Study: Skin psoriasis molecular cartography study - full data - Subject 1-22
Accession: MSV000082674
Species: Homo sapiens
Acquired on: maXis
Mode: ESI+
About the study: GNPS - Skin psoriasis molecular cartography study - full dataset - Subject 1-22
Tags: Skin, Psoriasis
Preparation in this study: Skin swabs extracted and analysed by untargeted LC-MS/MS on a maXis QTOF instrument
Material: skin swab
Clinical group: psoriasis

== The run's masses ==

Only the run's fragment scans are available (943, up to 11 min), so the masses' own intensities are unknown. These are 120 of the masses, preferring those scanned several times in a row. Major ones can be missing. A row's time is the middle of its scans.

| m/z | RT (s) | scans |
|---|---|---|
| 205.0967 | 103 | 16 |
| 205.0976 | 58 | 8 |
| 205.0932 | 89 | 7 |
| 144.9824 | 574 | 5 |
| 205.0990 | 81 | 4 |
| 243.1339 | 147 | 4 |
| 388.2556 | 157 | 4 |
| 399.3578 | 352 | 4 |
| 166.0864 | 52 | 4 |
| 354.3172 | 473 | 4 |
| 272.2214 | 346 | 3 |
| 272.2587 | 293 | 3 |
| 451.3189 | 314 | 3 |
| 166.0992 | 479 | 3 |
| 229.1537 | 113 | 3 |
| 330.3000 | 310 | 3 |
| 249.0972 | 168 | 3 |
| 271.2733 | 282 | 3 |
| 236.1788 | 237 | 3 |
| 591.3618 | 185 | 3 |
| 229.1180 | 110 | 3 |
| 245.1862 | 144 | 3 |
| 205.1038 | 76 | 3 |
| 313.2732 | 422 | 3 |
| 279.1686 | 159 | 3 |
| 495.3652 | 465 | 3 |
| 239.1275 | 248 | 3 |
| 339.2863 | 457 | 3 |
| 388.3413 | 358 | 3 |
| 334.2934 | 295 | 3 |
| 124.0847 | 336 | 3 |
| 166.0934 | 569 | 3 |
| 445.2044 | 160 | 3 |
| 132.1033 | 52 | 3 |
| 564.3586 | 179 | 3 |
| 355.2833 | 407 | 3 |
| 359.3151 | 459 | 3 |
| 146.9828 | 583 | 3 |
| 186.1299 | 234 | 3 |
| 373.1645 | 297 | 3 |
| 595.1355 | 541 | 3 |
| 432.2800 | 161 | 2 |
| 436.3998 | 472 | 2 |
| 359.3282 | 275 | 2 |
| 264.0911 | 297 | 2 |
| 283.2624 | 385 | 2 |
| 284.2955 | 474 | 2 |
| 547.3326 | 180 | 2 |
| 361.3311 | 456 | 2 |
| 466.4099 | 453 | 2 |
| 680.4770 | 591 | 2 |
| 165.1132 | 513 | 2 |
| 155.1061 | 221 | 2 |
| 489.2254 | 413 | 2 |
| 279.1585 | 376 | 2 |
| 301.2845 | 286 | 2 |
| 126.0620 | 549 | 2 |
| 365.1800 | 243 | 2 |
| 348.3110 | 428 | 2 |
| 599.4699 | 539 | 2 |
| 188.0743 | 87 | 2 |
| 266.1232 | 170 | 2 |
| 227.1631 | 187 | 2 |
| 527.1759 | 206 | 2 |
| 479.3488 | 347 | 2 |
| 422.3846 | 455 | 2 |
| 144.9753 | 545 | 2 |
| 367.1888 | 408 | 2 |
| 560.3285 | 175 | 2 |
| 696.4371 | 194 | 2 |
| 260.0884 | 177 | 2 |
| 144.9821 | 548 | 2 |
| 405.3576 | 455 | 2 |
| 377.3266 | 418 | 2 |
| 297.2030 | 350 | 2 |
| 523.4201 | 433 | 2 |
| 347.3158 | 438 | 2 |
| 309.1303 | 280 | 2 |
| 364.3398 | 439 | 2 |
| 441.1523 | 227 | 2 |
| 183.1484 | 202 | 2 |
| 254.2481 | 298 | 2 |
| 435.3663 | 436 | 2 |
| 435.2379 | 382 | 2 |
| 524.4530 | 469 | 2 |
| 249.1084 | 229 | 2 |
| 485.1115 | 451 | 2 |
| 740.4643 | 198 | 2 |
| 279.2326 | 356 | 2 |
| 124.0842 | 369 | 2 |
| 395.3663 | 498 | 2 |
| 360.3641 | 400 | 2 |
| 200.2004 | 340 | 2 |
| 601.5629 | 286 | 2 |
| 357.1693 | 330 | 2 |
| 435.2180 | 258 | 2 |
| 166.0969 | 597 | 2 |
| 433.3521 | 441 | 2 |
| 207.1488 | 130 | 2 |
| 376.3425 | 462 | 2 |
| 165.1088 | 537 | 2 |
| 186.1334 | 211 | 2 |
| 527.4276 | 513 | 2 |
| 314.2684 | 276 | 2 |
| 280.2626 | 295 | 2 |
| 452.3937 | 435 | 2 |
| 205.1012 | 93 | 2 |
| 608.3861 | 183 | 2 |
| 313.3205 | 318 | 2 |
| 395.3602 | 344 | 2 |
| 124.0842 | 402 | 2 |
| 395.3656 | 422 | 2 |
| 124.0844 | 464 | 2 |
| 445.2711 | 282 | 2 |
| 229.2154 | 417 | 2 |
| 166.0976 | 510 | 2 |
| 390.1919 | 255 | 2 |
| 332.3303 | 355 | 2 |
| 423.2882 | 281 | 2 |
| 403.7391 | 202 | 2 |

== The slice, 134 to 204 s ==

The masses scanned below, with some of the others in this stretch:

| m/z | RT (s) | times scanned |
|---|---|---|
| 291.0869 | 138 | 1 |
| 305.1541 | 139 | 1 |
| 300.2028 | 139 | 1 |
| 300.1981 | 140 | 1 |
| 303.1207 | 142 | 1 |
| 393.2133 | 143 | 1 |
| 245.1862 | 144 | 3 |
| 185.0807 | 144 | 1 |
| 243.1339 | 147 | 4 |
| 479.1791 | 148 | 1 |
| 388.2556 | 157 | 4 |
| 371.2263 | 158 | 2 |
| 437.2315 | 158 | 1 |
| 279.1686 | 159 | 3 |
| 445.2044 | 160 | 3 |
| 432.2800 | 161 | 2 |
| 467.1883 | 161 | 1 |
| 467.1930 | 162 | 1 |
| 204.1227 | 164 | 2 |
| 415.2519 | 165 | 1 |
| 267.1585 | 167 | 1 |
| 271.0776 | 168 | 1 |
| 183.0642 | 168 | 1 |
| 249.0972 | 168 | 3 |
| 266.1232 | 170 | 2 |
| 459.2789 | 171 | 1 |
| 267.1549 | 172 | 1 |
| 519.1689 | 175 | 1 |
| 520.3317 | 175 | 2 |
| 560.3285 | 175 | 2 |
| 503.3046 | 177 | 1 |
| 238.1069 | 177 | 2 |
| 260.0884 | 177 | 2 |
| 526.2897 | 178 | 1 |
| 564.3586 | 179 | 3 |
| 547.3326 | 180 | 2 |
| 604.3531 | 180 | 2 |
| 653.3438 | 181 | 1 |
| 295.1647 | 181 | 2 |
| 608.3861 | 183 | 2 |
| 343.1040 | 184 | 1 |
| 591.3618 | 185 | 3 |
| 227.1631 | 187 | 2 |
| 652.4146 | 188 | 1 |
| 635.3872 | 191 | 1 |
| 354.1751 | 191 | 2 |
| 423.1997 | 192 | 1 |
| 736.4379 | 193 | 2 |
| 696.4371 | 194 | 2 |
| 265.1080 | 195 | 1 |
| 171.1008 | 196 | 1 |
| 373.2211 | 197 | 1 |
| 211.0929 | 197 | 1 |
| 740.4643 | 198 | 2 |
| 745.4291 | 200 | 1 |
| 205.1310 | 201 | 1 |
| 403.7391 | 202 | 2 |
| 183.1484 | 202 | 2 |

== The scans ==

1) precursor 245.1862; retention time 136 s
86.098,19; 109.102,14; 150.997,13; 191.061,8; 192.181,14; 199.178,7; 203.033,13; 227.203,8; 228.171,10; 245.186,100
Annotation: Tentative composition C12H25N2O3+. This scan alone may not settle the call.

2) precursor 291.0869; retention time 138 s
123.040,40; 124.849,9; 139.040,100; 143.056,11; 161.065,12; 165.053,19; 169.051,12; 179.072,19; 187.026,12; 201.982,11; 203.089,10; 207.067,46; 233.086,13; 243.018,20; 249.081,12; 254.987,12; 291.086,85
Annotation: The ion is C15H15O6+. This scan alone may not settle the call. Much of the strong signal is not assigned to this ion.

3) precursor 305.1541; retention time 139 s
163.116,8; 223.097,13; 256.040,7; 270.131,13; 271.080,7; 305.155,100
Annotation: Tentative composition C12H26NaO7+. Another ion of the same compound would help confirm this.

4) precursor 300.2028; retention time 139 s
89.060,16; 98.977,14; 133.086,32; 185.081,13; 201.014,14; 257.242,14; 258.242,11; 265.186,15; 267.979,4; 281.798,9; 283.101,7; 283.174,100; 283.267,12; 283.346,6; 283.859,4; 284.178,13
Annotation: Low-mass fragments fit 89.060 C4H9O2+. No formula scored well. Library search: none.

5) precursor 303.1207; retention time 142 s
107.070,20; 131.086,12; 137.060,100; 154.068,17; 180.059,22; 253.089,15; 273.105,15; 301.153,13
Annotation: Likely formula C17H18O5 ([M+H]+, ion C17H19O5+). This scan alone may not settle the call. Estimated probability 0.77.
Candidates for C17H18O5 [M+H]+, with the chance of each:
1,3-bis(4-hydroxy-2-methoxyphenyl)propan-1-one, COc1cc(O)ccc1CCC(=O)c1ccc(O)cc1OC (0.10)
1,3-bis(2-hydroxy-4-methoxyphenyl)propan-1-one, COc1ccc(CCC(=O)c2ccc(OC)cc2O)c(O)c1 (0.03)
COc1ccc(CCC(=O)c2c(O)cc(C)cc2O)cc1O (0.03)
none of these (0.84)
Annotated peaks:
107.070 = C4H11O3+
131.086 = C10H11+
137.060 = C8H9O2+

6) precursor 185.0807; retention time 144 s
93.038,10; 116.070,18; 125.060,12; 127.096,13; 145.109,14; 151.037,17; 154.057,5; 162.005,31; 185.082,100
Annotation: Tentative composition C9H13O4+.

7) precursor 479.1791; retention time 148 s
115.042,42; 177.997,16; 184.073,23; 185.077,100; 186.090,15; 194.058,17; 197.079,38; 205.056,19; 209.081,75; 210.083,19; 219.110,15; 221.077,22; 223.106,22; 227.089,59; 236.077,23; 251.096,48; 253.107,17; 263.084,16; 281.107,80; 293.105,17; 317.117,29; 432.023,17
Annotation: Tentative composition C20H31O13+. Much of the strong signal is not assigned to this ion.

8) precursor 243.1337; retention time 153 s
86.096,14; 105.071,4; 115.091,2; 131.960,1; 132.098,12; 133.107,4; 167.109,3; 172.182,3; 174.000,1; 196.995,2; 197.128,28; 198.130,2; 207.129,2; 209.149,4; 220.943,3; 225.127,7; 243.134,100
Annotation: Likely formula C11H18N2O4 ([M+H]+, ion C11H19N2O4+). Estimated probability 0.92. Class: Carboxylic acids and derivatives. This scan alone may not settle the call.
Candidates for C11H18N2O4 [M+H]+, with the chance of each:
Pyroglutamylleucine, CC(C)CC(NC(=O)C1CCC(=O)N1)C(=O)O (0.31)
PyroglutamylIsoleucine, CCC(C)C(NC(=O)C1CCC(=O)N1)C(=O)O (0.26)
2-[(5-oxopyrrolidine-2-carbonyl)amino]hexanoic acid, CCCCC(NC(=O)C1CCC(=O)N1)C(=O)O (0.09)
none of these (0.34)
Annotated peaks:
86.096 = C5H12N+
197.128 = C10H17N2O2+ (loss of CH2O2)
243.134 = C11H19N2O4+ precursor

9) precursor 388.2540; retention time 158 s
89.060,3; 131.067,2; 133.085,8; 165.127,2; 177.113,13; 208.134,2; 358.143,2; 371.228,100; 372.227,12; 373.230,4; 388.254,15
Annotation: Likely Octaethylene glycol, OCCOCCOCCOCCOCCOCCOCCOCCO (C16H34O9, [M+NH4]+). Estimated probability 0.87. Class: Organooxygen compounds.
Candidates for C16H34O9 [M+NH4]+, with the chance of each:
Octaethylene glycol, OCCOCCOCCOCCOCCOCCOCCOCCO (0.87)
none of these (0.13)
Annotated peaks:
133.085 = C6H13O3+
177.113 = C8H17O4+
371.228 = C16H35O9+ (loss of NH3)
388.254 = C16H38NO9+ precursor

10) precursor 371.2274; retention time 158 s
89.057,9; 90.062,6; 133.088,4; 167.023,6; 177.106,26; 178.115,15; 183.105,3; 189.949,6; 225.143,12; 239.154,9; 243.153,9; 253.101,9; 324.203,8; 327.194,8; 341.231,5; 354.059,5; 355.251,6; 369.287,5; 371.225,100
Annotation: Elutes with scan 9, and together they fit one molecule, C16H34O9, as [M+NH4]+ there and [M+H]+ here. That would make the ion C16H35O9+.

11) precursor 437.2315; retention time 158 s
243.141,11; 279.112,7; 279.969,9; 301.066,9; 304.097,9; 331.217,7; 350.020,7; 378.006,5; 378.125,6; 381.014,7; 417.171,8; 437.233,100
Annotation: Tentative composition C18H38NaO10+. Another ion of the same compound would help confirm this.

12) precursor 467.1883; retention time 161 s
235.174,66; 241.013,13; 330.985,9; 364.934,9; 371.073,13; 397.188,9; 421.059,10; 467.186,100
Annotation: Tentative composition C21H32NaO10+. Another ion of the same compound would help confirm this.

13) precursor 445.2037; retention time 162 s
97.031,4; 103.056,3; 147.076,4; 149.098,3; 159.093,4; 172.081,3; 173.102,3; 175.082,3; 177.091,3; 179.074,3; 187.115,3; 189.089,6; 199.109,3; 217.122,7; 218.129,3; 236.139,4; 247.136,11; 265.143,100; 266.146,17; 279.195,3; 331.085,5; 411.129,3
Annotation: Tentatively dihydrophaseic acid 4-O-glucoside, CC(C=CC1(O)C2(C)COC1(C)CC(OC1OC(CO)C(O)C(O)C1O)C2)=CC(=O)O or a related isomer (C21H32O10, [M+H]+). This scan alone may not settle the call. Estimated probability 0.54.
Candidates for C21H32O10 [M+H]+, with the chance of each:
dihydrophaseic acid 4-O-glucoside, CC(C=CC1(O)C2(C)COC1(C)CC(OC1OC(CO)C(O)C(O)C1O)C2)=CC(=O)O (0.47)
none of these (0.53)
Annotated peaks:
217.122 = C14H17O2+
265.143 = C15H21O4+

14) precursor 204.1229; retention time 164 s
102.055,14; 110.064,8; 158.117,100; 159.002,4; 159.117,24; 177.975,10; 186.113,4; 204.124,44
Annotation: The ion is C9H18NO4+. Estimated probability 0.92. Class: Carboxylic acids and derivatives.
Annotated peaks:
102.055 = C4H8NO2+
158.117 = C8H16NO2+ (loss of CH2O2)
204.124 = C9H18NO4+ precursor

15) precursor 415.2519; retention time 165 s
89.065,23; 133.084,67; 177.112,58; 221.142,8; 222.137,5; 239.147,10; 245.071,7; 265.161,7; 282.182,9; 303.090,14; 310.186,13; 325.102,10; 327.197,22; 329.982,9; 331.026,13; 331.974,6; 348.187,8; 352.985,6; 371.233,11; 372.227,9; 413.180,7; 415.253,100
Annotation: The ion is C18H39O10+.

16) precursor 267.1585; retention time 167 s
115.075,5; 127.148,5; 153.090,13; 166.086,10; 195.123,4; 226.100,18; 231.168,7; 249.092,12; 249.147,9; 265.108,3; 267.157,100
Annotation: Tentative composition C15H23O4+.

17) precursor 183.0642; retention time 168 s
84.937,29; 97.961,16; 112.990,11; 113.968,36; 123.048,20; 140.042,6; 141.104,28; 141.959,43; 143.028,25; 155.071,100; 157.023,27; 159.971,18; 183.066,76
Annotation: Tentative composition C9H11O4+. Much of the strong signal is not assigned to this ion.

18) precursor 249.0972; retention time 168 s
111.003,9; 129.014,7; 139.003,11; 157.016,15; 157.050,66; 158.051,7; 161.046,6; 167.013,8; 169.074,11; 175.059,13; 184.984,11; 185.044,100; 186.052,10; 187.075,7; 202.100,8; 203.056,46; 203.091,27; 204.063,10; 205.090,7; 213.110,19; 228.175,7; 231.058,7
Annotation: Likely formula C10H16O7 ([M+H]+, ion C10H17O7+). Estimated probability 0.96. Class: Carboxylic acids and derivatives.
Candidates for C10H16O7 [M+H]+, with the chance of each:
CCOC(=O)CC(O)(CC(=O)OCC)C(=O)O (0.23)
5-ethoxy-3-ethoxycarbonyl-3-hydroxy-5-oxopentanoic acid, CCOC(=O)CC(O)(CC(=O)O)C(=O)OCC (0.13)
2-ethoxy-2-(2-ethoxy-2-oxoethyl)butanedioic acid, CCOC(=O)CC(CC(=O)O)(OCC)C(=O)O (0.04)
none of these (0.60)
Annotated peaks:
157.050 = C7H9O4+ (loss of C3H8O3)
175.059 = C7H11O5+ (loss of C3H6O2)
185.044 = C8H9O5+
186.052 = C8H10O5+•
203.056 = C8H11O6+ (loss of C2H6O)
203.091 = C9H15O5+ (loss of CH2O2)

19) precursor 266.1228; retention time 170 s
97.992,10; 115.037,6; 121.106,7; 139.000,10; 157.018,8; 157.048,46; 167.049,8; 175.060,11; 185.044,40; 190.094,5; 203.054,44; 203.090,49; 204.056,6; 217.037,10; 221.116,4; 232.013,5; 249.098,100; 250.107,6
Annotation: Elutes with scan 18, and the two masses fit one molecule, C10H16O7, as [M+H]+ there and [M+NH4]+ here. That would make the ion C10H20NO7+.
Annotated peaks:
175.060 = C7H11O5+ (loss of C3H9NO2)
185.044 = C8H9O5+
203.054 = C8H11O6+
203.090 = C9H15O5+ (loss of CH5NO2)
249.098 = C10H17O7+ (loss of NH3)

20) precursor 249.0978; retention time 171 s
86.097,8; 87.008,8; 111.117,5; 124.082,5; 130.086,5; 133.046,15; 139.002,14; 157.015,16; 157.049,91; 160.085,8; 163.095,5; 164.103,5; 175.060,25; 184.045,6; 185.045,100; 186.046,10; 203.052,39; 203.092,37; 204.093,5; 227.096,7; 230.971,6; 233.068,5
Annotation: Likely formula C10H16O7 ([M+H]+, ion C10H17O7+). Estimated probability 0.97. Class: Carboxylic acids and derivatives.
Candidates for C10H16O7 [M+H]+, with the chance of each:
CCOC(=O)CC(O)(CC(=O)OCC)C(=O)O (0.24)
5-ethoxy-3-ethoxycarbonyl-3-hydroxy-5-oxopentanoic acid, CCOC(=O)CC(O)(CC(=O)O)C(=O)OCC (0.13)
2-ethoxy-2-(2-ethoxy-2-oxoethyl)butanedioic acid, CCOC(=O)CC(CC(=O)O)(OCC)C(=O)O (0.04)
none of these (0.59)
Annotated peaks:
87.008 = C3H3O3+
157.049 = C7H9O4+ (loss of C3H8O3)
175.060 = C7H11O5+ (loss of C3H6O2)
185.045 = C8H9O5+
203.092 = C9H15O5+ (loss of CH2O2)

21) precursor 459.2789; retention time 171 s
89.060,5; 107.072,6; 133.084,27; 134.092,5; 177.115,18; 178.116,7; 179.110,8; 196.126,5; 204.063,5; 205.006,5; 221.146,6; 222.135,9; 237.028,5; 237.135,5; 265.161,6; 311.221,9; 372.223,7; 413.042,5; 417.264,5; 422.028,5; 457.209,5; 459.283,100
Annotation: The ion is C20H43O11+. This scan alone may not settle the call.

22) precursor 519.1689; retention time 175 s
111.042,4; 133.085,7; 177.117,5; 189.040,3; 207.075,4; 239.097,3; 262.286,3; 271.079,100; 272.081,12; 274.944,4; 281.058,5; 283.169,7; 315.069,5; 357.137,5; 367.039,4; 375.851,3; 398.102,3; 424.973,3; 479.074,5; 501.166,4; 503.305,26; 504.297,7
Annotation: Likely formula C10H16O7 ([2M+Na]+, ion C20H32NaO14+). Estimated probability 0.93. Class: Carboxylic acids and derivatives. Another ion of the same compound would help confirm this.
Annotated peaks:
133.085 = C6H13O3+
357.137 = C13H25O11+

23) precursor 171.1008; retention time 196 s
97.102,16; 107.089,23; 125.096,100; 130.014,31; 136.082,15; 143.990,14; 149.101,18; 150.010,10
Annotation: Likely formula C9H14O3 ([M+H]+, ion C9H15O3+). Estimated probability 0.96.
Candidates for C9H16O4 [M+H-H2O]+, with the chance of each:
Azelaic acid, O=C(O)CCCCCCCC(=O)O (0.16)
none of these (0.84)
Annotated peaks:
97.102 = C7H13+ (loss of C2H2O3)
125.096 = C8H13O+ (loss of CH2O2)

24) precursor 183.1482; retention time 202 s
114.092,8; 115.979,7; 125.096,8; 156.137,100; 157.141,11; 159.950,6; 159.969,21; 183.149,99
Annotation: Likely formula C10H18N2O ([M+H]+, ion C10H19N2O+). Estimated probability 0.97.
Annotated peaks:
114.092 = C6H12NO+ (loss of C4H7N)
125.096 = C8H13O+ (loss of C2H6N2)
156.137 = C9H18NO+ (loss of HCN)
183.149 = C10H19N2O+ precursor

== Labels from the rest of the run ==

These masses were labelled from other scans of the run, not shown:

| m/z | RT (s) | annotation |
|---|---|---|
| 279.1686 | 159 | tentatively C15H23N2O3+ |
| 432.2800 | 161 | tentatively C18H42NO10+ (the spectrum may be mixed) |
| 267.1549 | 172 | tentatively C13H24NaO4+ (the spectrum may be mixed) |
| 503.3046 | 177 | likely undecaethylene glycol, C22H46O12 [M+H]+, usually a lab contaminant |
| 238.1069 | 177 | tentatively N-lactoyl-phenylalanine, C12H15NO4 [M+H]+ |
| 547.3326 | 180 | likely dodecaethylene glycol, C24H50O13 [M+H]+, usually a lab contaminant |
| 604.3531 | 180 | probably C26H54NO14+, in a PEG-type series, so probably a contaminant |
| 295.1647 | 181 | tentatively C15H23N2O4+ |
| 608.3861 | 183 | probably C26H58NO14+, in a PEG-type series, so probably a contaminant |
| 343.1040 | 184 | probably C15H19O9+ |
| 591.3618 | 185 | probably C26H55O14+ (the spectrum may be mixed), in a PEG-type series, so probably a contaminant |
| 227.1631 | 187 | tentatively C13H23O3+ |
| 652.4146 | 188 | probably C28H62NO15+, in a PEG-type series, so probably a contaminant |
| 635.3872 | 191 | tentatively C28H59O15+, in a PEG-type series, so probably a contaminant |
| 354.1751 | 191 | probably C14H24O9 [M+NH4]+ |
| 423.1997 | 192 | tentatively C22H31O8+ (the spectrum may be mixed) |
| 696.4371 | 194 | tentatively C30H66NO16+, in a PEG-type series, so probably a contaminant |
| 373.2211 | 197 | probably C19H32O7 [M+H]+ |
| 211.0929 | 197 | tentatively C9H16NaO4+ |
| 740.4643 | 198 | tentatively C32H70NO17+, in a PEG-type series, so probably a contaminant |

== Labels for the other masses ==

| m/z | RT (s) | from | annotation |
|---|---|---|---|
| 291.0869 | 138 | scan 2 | probably C15H15O6+ (the spectrum may be mixed) |
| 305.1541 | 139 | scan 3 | tentatively C12H26NaO7+ |
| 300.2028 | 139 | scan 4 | unlabelled |
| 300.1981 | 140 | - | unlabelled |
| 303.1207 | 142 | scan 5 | probably C17H18O5 [M+H]+ |
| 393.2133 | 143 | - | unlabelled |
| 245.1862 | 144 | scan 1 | tentatively C12H25N2O3+ |
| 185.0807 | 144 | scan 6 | tentatively C9H13O4+ |
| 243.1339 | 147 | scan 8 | probably C11H18N2O4 [M+H]+ |
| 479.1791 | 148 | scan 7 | tentatively C20H31O13+ (the spectrum may be mixed) |
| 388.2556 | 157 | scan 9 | likely Octaethylene glycol, C16H34O9 [M+NH4]+, usually a lab contaminant |
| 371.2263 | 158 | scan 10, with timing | probably [M+H]+ of the molecule that gives 388.2556 (likely Octaethylene glycol), usually a lab contaminant |
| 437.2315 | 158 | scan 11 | tentatively C18H38NaO10+ |
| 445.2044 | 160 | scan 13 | tentatively dihydrophaseic acid 4-O-glucoside or an isomer, C21H32O10 [M+H]+ |
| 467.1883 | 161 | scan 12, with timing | probably [M+Na]+ of the molecule that gives 445.2044 (tentatively dihydrophaseic acid 4-O-glucoside or an isomer) |
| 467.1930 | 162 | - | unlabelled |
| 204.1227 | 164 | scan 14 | C9H18NO4+ |
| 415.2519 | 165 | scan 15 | probably C18H39O10+, in a PEG-type series, so probably a contaminant |
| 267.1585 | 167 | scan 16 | tentatively C15H23O4+ |
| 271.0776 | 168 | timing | probably [M+Na]+ of the molecule that gives 249.0972 (C10H16O7) |
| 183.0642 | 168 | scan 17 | tentatively C9H11O4+ (the spectrum may be mixed) |
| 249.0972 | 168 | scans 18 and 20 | probably C10H16O7 [M+H]+ |
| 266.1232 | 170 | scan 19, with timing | probably [M+NH4]+ of the molecule that gives 249.0972 (C10H16O7) |
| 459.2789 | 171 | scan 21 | probably C20H43O11+, in a PEG-type series, so probably a contaminant |
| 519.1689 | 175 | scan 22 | probably C10H16O7 [2M+Na]+ |
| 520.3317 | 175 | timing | probably [M+NH4]+ of the molecule that gives 503.3046 (likely undecaethylene glycol), usually a lab contaminant |
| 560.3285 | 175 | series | likely a PEG-type polymer or detergent, in a series 44.026 Da apart in neutral mass |
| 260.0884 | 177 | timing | probably [M+Na]+ of the molecule that gives 238.1069 (tentatively N-lactoyl-phenylalanine) |
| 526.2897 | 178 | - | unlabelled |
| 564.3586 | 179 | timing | probably [M+NH4]+ of the molecule that gives 547.3326 (likely dodecaethylene glycol), usually a lab contaminant |
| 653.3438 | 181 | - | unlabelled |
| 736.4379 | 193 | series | likely a PEG-type polymer or detergent, in a series 44.026 Da apart in neutral mass |
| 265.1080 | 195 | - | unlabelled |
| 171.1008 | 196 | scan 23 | probably C9H14O3 [M+H]+ |
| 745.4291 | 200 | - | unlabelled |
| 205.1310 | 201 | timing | probably [M+Na]+ of the molecule that gives 183.1484 (C10H18N2O) |
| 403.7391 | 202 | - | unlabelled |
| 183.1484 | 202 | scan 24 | probably C10H18N2O [M+H]+ |

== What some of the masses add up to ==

- At 157 s, 2 masses probably come from one molecule, likely Octaethylene glycol (C16H34O9), usually a lab contaminant: 388.2556 [M+NH4]+ and 371.2263 [M+H]+.
- At 160 s, 2 masses probably come from one molecule, tentatively dihydrophaseic acid 4-O-glucoside or an isomer (C21H32O10): 445.2044 [M+H]+ and 467.1883 [M+Na]+.
- At 168 s, 3 masses probably come from one molecule, C10H16O7: 249.0972 [M+H]+, 271.0776 [M+Na]+ and 266.1232 [M+NH4]+.
- At 177 s, 2 masses probably come from one molecule, likely undecaethylene glycol (C22H46O12), usually a lab contaminant: 503.3046 [M+H]+ and 520.3317 [M+NH4]+.
- At 177 s, 2 masses probably come from one molecule, tentatively N-lactoyl-phenylalanine (C12H15NO4): 238.1069 [M+H]+ and 260.0884 [M+Na]+.
- At 180 s, 2 masses probably come from one molecule, likely dodecaethylene glycol (C24H50O13), usually a lab contaminant: 547.3326 [M+H]+ and 564.3586 [M+NH4]+.
- At 202 s, 2 masses probably come from one molecule, C10H18N2O: 183.1484 [M+H]+ and 205.1310 [M+Na]+.